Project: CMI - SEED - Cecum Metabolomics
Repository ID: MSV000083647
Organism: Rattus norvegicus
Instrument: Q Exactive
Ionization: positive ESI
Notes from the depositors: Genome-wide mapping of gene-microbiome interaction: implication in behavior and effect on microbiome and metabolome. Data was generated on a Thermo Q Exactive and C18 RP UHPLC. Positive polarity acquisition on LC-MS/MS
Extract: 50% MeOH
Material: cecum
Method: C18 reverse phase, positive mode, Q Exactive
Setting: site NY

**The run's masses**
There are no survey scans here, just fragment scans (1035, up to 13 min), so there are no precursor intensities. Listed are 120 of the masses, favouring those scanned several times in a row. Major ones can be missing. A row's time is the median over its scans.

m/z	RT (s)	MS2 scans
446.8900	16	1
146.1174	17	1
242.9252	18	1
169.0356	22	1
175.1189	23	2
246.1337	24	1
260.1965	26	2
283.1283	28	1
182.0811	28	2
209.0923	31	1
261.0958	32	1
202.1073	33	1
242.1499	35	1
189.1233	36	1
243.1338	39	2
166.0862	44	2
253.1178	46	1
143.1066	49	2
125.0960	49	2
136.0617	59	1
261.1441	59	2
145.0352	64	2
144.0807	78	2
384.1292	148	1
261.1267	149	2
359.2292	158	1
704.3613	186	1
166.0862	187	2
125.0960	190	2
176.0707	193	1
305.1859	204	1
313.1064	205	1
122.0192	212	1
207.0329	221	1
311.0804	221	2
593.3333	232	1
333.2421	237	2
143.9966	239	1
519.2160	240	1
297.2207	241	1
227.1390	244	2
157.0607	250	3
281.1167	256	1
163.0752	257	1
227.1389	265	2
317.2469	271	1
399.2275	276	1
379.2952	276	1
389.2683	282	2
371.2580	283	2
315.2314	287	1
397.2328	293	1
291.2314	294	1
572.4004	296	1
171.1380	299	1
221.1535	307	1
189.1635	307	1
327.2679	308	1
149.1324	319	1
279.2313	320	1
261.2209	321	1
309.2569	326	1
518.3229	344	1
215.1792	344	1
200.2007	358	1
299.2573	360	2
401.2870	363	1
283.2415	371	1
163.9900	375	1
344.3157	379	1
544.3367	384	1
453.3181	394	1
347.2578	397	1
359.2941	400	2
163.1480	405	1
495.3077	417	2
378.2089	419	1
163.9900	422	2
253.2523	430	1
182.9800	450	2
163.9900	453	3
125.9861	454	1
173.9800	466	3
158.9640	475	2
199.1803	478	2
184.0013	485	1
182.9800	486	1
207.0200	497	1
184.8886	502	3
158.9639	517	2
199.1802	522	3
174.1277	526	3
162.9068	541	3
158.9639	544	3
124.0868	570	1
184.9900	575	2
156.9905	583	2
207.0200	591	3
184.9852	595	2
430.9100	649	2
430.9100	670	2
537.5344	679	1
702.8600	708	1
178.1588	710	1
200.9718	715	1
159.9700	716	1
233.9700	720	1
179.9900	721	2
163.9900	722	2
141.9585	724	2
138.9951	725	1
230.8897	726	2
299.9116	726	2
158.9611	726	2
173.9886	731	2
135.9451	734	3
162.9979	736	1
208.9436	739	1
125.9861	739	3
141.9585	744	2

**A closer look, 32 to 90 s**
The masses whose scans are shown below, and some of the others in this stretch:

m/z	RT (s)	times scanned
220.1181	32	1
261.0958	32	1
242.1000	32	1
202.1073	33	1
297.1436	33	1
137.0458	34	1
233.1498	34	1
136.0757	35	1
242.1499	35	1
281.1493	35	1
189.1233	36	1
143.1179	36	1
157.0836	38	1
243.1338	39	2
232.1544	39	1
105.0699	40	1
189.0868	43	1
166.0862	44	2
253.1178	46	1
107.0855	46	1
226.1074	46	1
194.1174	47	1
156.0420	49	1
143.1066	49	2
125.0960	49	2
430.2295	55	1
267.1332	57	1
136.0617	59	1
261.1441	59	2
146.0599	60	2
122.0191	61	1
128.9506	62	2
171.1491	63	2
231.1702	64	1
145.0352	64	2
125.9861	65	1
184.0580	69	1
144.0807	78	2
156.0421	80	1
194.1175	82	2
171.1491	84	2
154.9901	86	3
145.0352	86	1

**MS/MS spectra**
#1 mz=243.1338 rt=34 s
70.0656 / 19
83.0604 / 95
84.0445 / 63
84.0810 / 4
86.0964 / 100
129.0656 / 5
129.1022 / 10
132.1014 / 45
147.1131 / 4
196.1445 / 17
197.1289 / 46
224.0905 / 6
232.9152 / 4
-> Composition C11H19N2O4+; not identified further. Estimated probability 1.00. Class: Carboxylic acids and derivatives.
Assigned peaks: 70.0656 = C4H8N+; 83.0604 = C4H7N2+; 84.0445 = C4H6NO+; 84.0810 = C5H10N+; 86.0964 = C5H12N+; 129.0656 = C5H9N2O2+; 129.1022 = C6H13N2O+; 132.1014 = C6H14NO2+; 147.1131 = C6H15N2O2+; 197.1289 = C10H17N2O2+

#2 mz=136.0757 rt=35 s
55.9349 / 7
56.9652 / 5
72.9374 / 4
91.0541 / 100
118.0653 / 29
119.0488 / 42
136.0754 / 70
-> Composition C8H10NO+; not identified further. Estimated probability 1.00. Class: Benzene and substituted derivatives. May be an in-source fragment.
Assigned peaks: 91.0541 = C7H7+; 118.0653 = C8H8N+; 119.0488 = C8H7O+; 136.0754 = precursor

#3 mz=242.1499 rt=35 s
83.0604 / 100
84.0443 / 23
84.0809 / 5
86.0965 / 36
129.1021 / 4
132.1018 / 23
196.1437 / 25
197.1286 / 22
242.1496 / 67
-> Composition C11H20N3O3+; not identified further. Estimated probability 0.99. Class: Carboxylic acids and derivatives.
Candidates, with the chance of each: Gln-Leu, CC(C)CC(NC(=O)C(N)CCC(N)=O)C(=O)O as [M+H-H2O]+ 8%; CC(C)CC1NC(=O)C(CCC(N)=O)NC1=O as [M+H]+ 6%; Gln-Ile, CCC(C)C(NC(=O)C(N)CCC(N)=O)C(=O)O as [M+H-H2O]+ 3%; something else 83%
Assigned peaks: 83.0604 = C4H7N2+; 84.0443 = C4H6NO+; 84.0809 = C5H10N+; 86.0965 = C5H12N+; 129.1021 = C6H13N2O+; 132.1018 = C6H14NO2+; 196.1437 = C10H18N3O+; 197.1286 = C10H17N2O2+; 242.1496 = precursor

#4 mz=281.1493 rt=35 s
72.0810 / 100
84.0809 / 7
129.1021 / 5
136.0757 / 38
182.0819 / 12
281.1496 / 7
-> [M+H]+ of C14H20N2O4; probably Val-Tyr, CC(C)C(N)C(=O)NC(Cc1ccc(O)cc1)C(=O)O or a near isomer. Estimated probability 0.86. Class: Carboxylic acids and derivatives.
Assigned peaks: 72.0810 = C4H10N+; 84.0809 = C5H10N+; 129.1021 = C6H13N2O+; 136.0757 = C8H10NO+; 182.0819 = C9H12NO3+; 281.1496 = precursor

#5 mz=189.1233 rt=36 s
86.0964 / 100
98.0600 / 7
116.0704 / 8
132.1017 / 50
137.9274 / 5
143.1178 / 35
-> C8H17N2O3+; most likely C8H16N2O3 as [M+H]+. No structure assigned. Estimated probability 0.97. Class: Carboxylic acids and derivatives.
Candidates for C8H16N2O3 [M+H]+, with the chance of each: Gly-Ile, CCC(C)C(NC(=O)CN)C(=O)O 15%; Gly-Leu, CC(C)CC(NC(=O)CN)C(=O)O 12%; something else 73%
Assigned peaks: 86.0964 = C5H12N+; 98.0600 = C5H8NO+; 116.0704 = C5H10NO2+; 132.1017 = C6H14NO2+; 143.1178 = C7H15N2O+

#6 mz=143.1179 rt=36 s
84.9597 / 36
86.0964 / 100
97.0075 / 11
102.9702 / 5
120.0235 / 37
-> C7H15N2O+; most likely C7H14N2O as [M+H]+. No structure assigned. Estimated probability 0.85.
Assigned peaks: 86.0964 = C5H12N+

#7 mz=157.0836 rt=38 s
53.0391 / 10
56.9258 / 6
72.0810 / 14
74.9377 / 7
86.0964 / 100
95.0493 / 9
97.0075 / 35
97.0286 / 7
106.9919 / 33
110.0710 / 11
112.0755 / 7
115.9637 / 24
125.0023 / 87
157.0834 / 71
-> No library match. No formula scored well. Low-mass fragments fit 112.0755 C6H10NO+, 110.0710 C5H8N3+, 97.0286 C5H5O2+.

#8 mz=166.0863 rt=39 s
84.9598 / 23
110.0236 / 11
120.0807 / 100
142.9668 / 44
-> Likely Phenylalanine, NC(Cc1ccccc1)C(=O)O (C9H11NO2, [M+H]+). Estimated probability 0.84. Class: Carboxylic acids and derivatives.
Candidates for C9H11NO2 [M+H]+, with the chance of each: Phenylalanine, NC(Cc1ccccc1)C(=O)O 84%; something else 16%
Assigned peaks: 110.0236 = C5H4NO2+; 120.0807 = C8H10N+ phenylalanine immonium

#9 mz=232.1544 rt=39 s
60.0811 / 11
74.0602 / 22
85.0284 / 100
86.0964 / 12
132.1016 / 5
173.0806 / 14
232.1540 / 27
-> CAR 4:0, C11H21NO4, [M+H]+; acylcarnitine by its class-specific fragments. Branching and the place of the chain on the backbone are not determined.
Assigned peaks: 60.0811 = C3H10N+; 74.0602 = C3H8NO+; 85.0284 = C4H5O2+; 86.0964 = C5H12N+; 132.1016 = C6H14NO2+; 173.0806 = C8H13O4+; 232.1540 = precursor

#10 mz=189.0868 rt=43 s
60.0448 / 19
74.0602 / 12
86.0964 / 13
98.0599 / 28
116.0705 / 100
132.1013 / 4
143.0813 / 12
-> Composition C7H13N2O4+; not identified further. Estimated probability 0.99.
Assigned peaks: 60.0448 = C2H6NO+; 74.0602 = C3H8NO+; 86.0964 = C5H12N+; 98.0599 = C5H8NO+; 116.0705 = C5H10NO2+; 143.0813 = C6H11N2O2+

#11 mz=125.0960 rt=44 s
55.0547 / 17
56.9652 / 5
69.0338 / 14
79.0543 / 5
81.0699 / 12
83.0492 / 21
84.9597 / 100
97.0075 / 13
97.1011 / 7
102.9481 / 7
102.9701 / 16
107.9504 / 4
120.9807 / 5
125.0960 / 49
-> C8H13O+; most likely C8H12O as [M+H]+. No structure assigned. Much of the strong signal is not assigned to this ion.

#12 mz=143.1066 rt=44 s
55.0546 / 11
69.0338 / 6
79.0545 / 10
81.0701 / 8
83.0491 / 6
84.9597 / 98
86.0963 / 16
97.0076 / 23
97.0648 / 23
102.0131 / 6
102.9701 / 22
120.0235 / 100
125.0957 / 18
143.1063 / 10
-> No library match. No formula scored well. Mass differences fit H2O to 125.0957, C2H6O to 97.0648. Low-mass fragments fit 125.0957 C8H13O+, 97.0648 C6H9O+, 86.0963 C5H12N+, 83.0491 C5H7O+, 81.0701 C6H9+, 69.0338 C4H5O+, 55.0546 C4H7+. Often a marker: 86.0963 (leucine or isoleucine immonium); isomers are possible.

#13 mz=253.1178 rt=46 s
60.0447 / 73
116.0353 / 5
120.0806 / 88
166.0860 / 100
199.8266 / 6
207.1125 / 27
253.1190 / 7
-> Ser-phe, NC(CO)C(=O)NC(Cc1ccccc1)C(=O)O or a close isomer (C12H16N2O4, [M+H]+). Estimated probability 0.93. Class: Carboxylic acids and derivatives.
Assigned peaks: 60.0447 = C2H6NO+; 120.0806 = C8H10N+; 166.0860 = C9H12NO2+; 207.1125 = C11H15N2O2+; 253.1190 = precursor

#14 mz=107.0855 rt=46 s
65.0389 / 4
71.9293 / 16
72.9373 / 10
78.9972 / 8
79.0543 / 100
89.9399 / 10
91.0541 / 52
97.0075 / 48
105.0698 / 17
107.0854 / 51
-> Appears at about the same time as scan 11, and together they fit one molecule, C8H12O, as [M+H]+ there and [M+H-H2O]+ here. That would make the ion C8H11+.
Assigned peaks: 65.0389 = C5H5+; 79.0543 = C6H7+; 91.0541 = C7H7+; 107.0854 = precursor

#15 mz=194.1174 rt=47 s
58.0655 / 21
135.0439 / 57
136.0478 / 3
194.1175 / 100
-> Tentatively (4-carboxyphenyl)methyl-trimethylazanium, C[N+](C)(C)Cc1ccc(C(=O)O)cc1 (C11H16NO2, [M]+). Estimated probability 0.57.
Candidates for C11H16NO2 [M]+, with the chance of each: (4-carboxyphenyl)methyl-trimethylazanium, C[N+](C)(C)Cc1ccc(C(=O)O)cc1 57%; (3-carboxyphenyl)methyl-trimethylazanium, C[N+](C)(C)Cc1cccc(C(=O)O)c1 6%; something else 37%
Assigned peaks: 58.0655 = C3H8N+; 135.0439 = C8H7O2+; 194.1175 = precursor

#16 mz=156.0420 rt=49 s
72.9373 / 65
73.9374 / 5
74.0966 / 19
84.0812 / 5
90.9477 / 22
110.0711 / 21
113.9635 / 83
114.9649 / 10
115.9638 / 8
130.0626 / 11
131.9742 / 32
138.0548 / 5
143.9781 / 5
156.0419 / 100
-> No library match. No formula scored well.

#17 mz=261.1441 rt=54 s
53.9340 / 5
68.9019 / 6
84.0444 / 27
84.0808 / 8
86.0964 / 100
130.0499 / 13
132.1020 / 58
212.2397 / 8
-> Tentatively gamma-Glutamylleucine, CC(C)CC(NC(=O)CCC(N)C(=O)O)C(=O)O or a related isomer (C11H20N2O5, [M+H]+). Estimated probability 0.56. Class: Carboxylic acids and derivatives.
Assigned peaks: 84.0444 = C4H6NO+; 84.0808 = C5H10N+; 86.0964 = C5H12N+; 130.0499 = C5H8NO3+; 132.1020 = C6H14NO2+

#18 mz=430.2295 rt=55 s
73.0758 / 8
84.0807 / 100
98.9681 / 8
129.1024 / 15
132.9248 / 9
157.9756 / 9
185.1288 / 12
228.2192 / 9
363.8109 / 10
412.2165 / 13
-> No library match. Candidate ion formulas, none certain: C18H32N5O7+, score 0.15. Low-mass fragments fit 129.1024 C6H13N2O+, 84.0807 C5H10N+, 73.0758 C3H9N2+. Often a marker: 84.0807 (lysine or pipecolate immonium); isomers are possible.

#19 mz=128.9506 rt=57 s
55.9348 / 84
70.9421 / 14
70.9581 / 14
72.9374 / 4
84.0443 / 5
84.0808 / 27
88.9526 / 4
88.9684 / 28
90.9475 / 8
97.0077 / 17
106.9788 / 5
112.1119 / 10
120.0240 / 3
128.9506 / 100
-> Likely inorganic or metal-containing ion. Estimated probability 0.80.

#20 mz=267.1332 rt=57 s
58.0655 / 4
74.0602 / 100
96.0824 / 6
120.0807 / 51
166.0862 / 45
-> C13H19N2O4+; most likely C13H18N2O4 as [M+H]+. No structure assigned. Estimated probability 1.00. Class: Carboxylic acids and derivatives.
Candidates for C13H18N2O4 [M+H]+, with the chance of each: H-Thr-Phe-OH, CC(O)C(N)C(=O)NC(Cc1ccccc1)C(=O)O 10%; something else 90%
Assigned peaks: 58.0655 = C3H8N+; 74.0602 = C3H8NO+; 120.0807 = C8H10N+; 166.0862 = C9H12NO2+

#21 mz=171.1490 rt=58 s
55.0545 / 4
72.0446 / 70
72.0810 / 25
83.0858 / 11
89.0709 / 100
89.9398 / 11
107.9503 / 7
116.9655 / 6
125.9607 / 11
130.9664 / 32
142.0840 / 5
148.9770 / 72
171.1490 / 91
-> Tentatively 3-Cyclohexyl-1,1-dimethylurea, CN(C)C(=O)NC1CCCCC1 (C9H18N2O, [M+H]+). Estimated probability 0.59.
Candidates for C9H18N2O [M+H]+, with the chance of each: 3-Cyclohexyl-1,1-dimethylurea, CN(C)C(=O)NC1CCCCC1 59%; something else 41%
Assigned peaks: 55.0545 = C4H7+; 72.0446 = C3H6NO+; 72.0810 = C4H10N+; 83.0858 = C6H11+; 89.0709 = C3H9N2O+; 171.1490 = precursor

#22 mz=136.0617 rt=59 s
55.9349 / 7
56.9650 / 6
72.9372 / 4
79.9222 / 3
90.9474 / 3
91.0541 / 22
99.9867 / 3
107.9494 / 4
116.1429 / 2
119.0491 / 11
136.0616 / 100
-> Best ion formula, uncertain: C5H6N5+.

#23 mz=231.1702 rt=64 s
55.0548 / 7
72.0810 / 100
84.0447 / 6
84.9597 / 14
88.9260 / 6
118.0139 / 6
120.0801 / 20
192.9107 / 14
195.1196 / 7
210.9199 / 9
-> C11H23N2O3+; most likely C11H22N2O3 as [M+H]+. No structure assigned. Estimated probability 0.93. Class: Carboxylic acids and derivatives. This scan alone may not settle the call.
Candidates for C11H22N2O3 [M+H]+, with the chance of each: Valylleucine, CC(C)CC(NC(=O)C(N)C(C)C)C(=O)O 7%; ValylIsoleucine, CCC(C)C(NC(=O)C(N)C(C)C)C(=O)O 4%; something else 89%
Assigned peaks: 55.0548 = C4H7+; 72.0810 = C4H10N+; 84.0447 = C4H6NO+; 120.0801 = C8H10N+

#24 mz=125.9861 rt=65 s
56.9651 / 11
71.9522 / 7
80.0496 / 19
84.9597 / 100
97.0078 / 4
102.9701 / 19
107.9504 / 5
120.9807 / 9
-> Likely calcium adduct ion: CaC3H4NO2+. Estimated probability 0.65.

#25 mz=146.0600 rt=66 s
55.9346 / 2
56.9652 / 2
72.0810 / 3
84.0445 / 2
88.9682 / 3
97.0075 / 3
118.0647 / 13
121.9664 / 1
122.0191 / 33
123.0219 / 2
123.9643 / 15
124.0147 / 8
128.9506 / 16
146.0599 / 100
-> Composition C9H8NO+; not identified further. This scan alone may not settle the call.

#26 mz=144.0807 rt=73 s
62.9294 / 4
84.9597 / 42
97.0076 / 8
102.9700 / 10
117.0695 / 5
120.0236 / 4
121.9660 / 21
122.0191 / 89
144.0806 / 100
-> Likely inorganic or metal-containing ion. This scan alone may not settle the call. Estimated probability 0.78.

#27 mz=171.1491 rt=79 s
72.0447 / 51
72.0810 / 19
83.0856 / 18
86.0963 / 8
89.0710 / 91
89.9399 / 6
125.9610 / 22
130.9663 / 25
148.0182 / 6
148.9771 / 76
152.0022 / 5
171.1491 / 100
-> Tentatively 3-Cyclohexyl-1,1-dimethylurea, CN(C)C(=O)NC1CCCCC1 (C9H18N2O, [M+H]+). Estimated probability 0.58.
Candidates for C9H18N2O [M+H]+, with the chance of each: 3-Cyclohexyl-1,1-dimethylurea, CN(C)C(=O)NC1CCCCC1 58%; something else 42%
Assigned peaks: 72.0447 = C3H6NO+; 72.0810 = C4H10N+; 83.0856 = C6H11+; 86.0963 = C5H12N+; 89.0710 = C3H9N2O+; 171.1491 = precursor

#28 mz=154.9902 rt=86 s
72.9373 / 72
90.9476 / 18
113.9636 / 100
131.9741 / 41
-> Likely inorganic or metal-containing ion. Estimated probability 0.80.

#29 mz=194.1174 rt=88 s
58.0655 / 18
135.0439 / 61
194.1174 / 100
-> C11H16NO2+; most likely C11H15NO2 as [M+H]+. No structure assigned. Estimated probability 0.94.
Candidates for C11H15NO2 [M+H]+, with the chance of each: 1,3-Benzodioxolylbutanamine, CCC(N)Cc1ccc2c(c1)OCO2 10%; 3-[[ethyl(methyl)amino]methyl]benzoic acid, CCN(C)Cc1cccc(C(=O)O)c1 5%; CNC(C)Cc1cccc(C(=O)O)c1 (in silico) 5%; something else 80%
Assigned peaks: 58.0655 = C3H8N+; 135.0439 = C8H7O2+; 194.1174 = precursor

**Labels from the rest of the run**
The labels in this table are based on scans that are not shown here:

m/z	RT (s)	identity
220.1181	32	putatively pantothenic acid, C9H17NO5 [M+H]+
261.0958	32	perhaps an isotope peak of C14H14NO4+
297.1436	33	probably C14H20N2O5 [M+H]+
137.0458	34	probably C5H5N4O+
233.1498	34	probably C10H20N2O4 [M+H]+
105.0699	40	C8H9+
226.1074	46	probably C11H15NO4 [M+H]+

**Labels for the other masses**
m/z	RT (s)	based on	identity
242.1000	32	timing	probably [M+Na]+ of the molecule that gives 220.1181 (putatively pantothenic acid)
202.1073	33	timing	probably [M+H-H2O]+ of the molecule that gives 220.1181 (putatively pantothenic acid)
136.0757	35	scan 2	C8H10NO+
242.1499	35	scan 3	C11H20N3O3+
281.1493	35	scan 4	likely Val-Tyr or an isomer, C14H20N2O4 [M+H]+
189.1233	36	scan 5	probably C8H16N2O3 [M+H]+
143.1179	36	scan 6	probably C7H14N2O [M+H]+
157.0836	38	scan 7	unlabelled
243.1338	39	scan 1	C11H19N2O4+
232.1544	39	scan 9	CAR 4:0, C11H21NO4 [M+H]+
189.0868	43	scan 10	C7H13N2O4+
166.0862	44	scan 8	likely Phenylalanine, C9H11NO2 [M+H]+
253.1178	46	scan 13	Ser-phe or an isomer, C12H16N2O4 [M+H]+
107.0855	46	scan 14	tentatively C8H11+
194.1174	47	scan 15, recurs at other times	tentatively (4-carboxyphenyl)methyl-trimethylazanium, C11H16NO2 [M]+, usually a lab contaminant (perhaps background, or a peak's tail)
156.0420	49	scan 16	unlabelled
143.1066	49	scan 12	unlabelled
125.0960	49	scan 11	probably C8H12O [M+H]+ (the spectrum may be mixed)
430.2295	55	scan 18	unlabelled
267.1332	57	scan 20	probably C13H18N2O4 [M+H]+
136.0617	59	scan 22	tentatively C5H6N5+
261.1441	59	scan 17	tentatively gamma-Glutamylleucine or an isomer, C11H20N2O5 [M+H]+
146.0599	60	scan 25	probably C9H8NO+
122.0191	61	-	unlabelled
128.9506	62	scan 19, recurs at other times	probably an inorganic or metal-containing ion (perhaps background, or a peak's tail)
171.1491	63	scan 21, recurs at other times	tentatively 3-Cyclohexyl-1,1-dimethylurea, C9H18N2O [M+H]+ (perhaps background, or a peak's tail)
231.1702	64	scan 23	probably C11H22N2O3 [M+H]+
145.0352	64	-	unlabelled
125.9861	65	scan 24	probably a calcium adduct ion
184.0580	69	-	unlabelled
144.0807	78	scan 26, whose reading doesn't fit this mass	unlabelled
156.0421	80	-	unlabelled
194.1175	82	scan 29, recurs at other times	probably C11H15NO2 [M+H]+ (perhaps background, or a peak's tail)
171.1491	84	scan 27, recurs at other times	tentatively 3-Cyclohexyl-1,1-dimethylurea, C9H18N2O [M+H]+ (perhaps background, or a peak's tail)
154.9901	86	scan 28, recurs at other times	probably an inorganic or metal-containing ion (perhaps background, or a peak's tail)
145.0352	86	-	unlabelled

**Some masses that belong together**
- At 32 s, 3 masses probably come from one molecule, putatively pantothenic acid (C9H17NO5): 220.1181 [M+H]+, 242.1000 [M+Na]+ and 202.1073 [M+H-H2O]+.